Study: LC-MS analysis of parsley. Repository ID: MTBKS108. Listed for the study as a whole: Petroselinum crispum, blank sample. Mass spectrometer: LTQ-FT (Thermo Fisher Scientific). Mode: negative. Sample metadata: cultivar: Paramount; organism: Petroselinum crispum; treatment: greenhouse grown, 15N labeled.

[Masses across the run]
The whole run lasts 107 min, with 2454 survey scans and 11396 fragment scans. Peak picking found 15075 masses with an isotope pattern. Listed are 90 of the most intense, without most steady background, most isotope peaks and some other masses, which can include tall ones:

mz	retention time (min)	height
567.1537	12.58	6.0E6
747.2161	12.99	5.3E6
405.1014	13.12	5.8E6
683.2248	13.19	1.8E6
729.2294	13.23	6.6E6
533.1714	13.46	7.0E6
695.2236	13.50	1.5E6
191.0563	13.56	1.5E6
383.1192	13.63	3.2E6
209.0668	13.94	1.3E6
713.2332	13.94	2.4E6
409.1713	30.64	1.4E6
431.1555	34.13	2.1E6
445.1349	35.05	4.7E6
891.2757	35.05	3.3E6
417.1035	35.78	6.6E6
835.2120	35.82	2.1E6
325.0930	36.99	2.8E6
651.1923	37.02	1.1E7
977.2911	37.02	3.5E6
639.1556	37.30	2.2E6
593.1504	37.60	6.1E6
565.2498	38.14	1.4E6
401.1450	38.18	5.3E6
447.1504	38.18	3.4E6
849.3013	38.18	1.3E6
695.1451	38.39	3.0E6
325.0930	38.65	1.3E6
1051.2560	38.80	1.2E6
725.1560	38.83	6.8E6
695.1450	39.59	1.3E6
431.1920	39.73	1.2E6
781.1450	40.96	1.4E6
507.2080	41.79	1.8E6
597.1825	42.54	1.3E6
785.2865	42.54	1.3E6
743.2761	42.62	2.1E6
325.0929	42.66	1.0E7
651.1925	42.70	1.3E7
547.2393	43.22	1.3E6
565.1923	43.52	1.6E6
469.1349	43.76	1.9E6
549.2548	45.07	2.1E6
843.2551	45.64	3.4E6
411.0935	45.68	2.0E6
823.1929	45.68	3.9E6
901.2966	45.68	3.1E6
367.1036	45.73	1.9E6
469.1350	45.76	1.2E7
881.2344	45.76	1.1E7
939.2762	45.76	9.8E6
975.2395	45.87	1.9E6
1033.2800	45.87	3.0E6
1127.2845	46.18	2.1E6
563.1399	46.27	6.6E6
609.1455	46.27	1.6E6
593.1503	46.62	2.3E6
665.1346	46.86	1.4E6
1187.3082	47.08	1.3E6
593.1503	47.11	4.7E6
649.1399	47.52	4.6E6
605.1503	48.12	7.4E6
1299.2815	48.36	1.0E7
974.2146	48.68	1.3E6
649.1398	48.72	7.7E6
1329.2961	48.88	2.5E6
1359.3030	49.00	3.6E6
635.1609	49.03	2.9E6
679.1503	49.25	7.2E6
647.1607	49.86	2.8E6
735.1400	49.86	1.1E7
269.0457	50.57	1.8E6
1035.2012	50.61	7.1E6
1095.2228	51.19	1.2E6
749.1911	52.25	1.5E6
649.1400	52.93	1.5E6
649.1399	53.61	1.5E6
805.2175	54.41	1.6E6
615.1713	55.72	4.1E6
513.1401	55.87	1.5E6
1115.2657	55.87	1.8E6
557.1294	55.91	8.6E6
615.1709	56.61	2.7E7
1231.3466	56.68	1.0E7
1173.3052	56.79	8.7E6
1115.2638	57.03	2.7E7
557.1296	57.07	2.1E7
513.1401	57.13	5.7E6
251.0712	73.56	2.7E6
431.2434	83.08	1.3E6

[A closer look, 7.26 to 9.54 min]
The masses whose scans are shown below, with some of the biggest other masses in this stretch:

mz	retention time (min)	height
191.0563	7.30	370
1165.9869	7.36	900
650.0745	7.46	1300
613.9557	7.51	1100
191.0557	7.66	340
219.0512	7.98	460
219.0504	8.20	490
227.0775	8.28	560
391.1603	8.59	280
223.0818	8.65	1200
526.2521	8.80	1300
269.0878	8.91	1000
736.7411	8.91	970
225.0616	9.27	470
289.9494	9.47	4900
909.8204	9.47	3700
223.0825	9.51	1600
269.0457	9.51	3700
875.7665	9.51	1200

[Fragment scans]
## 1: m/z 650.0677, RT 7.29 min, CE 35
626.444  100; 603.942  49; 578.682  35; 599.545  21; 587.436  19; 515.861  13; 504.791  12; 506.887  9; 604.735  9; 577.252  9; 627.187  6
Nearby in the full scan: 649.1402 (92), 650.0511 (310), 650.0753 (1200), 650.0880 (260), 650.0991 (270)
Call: Likely inorganic or metal-containing ion. (p = 0.65)

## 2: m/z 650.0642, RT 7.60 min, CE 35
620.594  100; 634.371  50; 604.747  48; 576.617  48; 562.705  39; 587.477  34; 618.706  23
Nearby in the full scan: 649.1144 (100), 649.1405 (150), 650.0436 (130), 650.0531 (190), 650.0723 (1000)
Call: Likely inorganic or metal-containing ion. (p = 0.65)

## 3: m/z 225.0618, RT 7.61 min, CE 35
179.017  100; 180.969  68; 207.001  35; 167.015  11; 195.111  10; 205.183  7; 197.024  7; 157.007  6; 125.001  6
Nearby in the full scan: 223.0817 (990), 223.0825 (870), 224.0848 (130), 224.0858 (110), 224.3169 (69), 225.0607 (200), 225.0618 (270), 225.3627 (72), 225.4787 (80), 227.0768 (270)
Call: Ion formula probably C7H13O8-. A better scan would help confirm this. Some main peaks are unassigned, so the spectrum may be mixed. The spectrum may be mixed.

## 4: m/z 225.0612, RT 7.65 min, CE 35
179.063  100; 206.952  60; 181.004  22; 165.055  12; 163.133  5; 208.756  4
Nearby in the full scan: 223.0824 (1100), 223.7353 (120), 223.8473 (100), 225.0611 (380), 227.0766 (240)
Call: Ion formula probably C7H13O8-. Another ion of the same compound would help confirm this. Some main peaks are unassigned, so the spectrum may be mixed.

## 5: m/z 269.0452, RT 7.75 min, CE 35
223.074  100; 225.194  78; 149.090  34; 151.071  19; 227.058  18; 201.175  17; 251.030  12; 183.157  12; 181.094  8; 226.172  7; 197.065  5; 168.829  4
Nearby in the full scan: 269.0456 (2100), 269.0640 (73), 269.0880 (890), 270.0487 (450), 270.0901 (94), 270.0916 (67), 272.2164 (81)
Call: Ion formula probably C15H9O5-. Some main peaks are unassigned, so the spectrum may be mixed.

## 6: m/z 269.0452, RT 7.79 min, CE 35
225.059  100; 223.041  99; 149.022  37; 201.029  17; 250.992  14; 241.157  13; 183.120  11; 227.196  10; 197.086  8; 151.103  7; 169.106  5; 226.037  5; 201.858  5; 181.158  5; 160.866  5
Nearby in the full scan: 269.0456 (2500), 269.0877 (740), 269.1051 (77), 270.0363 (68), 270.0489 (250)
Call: Ion formula probably C15H9O5-.

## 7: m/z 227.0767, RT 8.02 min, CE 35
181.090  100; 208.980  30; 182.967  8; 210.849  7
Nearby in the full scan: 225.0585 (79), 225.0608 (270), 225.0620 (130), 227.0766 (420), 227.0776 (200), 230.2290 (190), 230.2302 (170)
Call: Ion formula probably C7H15O8-. Another ion of the same compound would help confirm this. Some main peaks are unassigned, so the spectrum may be mixed.

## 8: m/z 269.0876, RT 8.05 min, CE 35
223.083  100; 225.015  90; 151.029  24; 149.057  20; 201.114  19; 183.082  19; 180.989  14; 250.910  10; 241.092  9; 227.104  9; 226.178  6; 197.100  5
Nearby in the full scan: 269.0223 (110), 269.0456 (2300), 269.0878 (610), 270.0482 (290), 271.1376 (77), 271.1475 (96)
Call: The ion is C9H17O9-. Another ion of the same compound would help confirm this. Some main peaks are unassigned, so the spectrum may be mixed. The spectrum may be mixed.

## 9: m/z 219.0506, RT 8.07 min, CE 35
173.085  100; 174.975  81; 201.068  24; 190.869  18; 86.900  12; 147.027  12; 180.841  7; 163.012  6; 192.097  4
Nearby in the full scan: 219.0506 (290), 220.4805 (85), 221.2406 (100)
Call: Ion formula probably C8H11O7-. A better scan would help confirm this. Some main peaks are unassigned, so the spectrum may be mixed.

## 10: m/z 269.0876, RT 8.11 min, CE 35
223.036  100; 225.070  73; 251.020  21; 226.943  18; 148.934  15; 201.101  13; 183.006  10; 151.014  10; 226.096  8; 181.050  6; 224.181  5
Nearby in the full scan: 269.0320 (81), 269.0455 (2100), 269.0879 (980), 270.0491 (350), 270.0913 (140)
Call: The ion is C9H17O9-. Another ion of the same compound would help confirm this. Some main peaks are unassigned, so the spectrum may be mixed. The spectrum may be mixed.

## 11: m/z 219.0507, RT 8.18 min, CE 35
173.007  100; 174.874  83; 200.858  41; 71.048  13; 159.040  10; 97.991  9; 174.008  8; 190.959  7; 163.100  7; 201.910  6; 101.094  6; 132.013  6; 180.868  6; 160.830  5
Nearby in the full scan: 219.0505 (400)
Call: Ion formula probably C8H11O7-. A better scan would help confirm this. Some main peaks are unassigned, so the spectrum may be mixed.

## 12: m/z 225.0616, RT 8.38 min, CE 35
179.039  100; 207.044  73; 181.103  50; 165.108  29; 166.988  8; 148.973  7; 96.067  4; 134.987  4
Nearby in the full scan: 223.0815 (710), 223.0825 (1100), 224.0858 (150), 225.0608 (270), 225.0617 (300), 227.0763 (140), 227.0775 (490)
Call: Ion formula probably C7H13O8-. A better scan would help confirm this. Some main peaks are unassigned, so the spectrum may be mixed.

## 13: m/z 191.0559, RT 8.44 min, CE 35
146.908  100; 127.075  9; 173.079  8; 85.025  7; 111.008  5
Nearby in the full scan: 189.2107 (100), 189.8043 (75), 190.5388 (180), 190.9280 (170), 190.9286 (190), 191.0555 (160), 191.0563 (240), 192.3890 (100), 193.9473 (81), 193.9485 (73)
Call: Ion formula probably C7H11O6-. A better scan would help confirm this. Some main peaks are unassigned, so the spectrum may be mixed. The spectrum may be mixed.

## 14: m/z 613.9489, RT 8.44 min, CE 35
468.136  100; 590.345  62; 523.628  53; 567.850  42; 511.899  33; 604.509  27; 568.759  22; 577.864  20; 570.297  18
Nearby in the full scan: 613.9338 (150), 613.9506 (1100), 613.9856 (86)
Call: Likely inorganic or metal-containing ion. (p = 0.65)

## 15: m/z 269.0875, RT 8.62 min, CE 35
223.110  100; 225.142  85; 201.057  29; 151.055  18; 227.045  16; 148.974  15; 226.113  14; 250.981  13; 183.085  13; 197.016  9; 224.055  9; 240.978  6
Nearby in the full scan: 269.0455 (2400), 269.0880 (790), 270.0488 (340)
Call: Ion formula probably C9H17O9-. Another ion of the same compound would help confirm this. Some main peaks are unassigned, so the spectrum may be mixed. The spectrum may be mixed.

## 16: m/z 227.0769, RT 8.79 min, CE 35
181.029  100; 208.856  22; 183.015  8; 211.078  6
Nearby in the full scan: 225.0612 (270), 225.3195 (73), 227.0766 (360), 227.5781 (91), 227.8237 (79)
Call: Ion formula probably C7H15O8-. Another ion of the same compound would help confirm this. Some main peaks are unassigned, so the spectrum may be mixed.

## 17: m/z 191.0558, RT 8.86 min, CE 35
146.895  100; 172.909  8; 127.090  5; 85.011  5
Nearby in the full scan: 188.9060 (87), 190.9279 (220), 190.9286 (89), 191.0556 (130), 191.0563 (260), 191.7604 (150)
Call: Ion formula probably C7H11O6-. Some main peaks are unassigned, so the spectrum may be mixed. The spectrum may be mixed.

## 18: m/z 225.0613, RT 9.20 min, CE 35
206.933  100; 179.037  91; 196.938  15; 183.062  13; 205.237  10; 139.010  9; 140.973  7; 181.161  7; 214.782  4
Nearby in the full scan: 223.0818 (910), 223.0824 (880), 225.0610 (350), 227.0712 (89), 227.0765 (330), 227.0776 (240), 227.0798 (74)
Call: Ion formula probably C7H13O8-. Some main peaks are unassigned, so the spectrum may be mixed.

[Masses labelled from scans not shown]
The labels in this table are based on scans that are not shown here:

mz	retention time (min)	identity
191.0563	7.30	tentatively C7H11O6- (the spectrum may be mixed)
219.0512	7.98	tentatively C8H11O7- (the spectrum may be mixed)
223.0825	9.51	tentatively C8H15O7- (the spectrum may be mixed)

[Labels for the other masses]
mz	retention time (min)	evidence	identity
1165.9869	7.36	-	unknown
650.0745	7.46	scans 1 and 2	probably an inorganic or metal-containing ion
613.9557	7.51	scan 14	probably an inorganic or metal-containing ion
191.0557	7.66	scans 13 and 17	tentatively C7H11O6- (the spectrum may be mixed)
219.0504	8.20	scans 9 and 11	tentatively C8H11O7- (the spectrum may be mixed)
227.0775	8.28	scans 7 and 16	tentatively C7H15O8- (the spectrum may be mixed)
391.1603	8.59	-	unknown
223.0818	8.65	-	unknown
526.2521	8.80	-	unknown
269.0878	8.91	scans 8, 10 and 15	probably C9H17O9- (the spectrum may be mixed)
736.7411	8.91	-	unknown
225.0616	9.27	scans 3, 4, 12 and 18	tentatively C7H13O8- (the spectrum may be mixed)
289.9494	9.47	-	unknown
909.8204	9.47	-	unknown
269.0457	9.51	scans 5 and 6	tentatively C15H9O5- (the spectrum may be mixed)
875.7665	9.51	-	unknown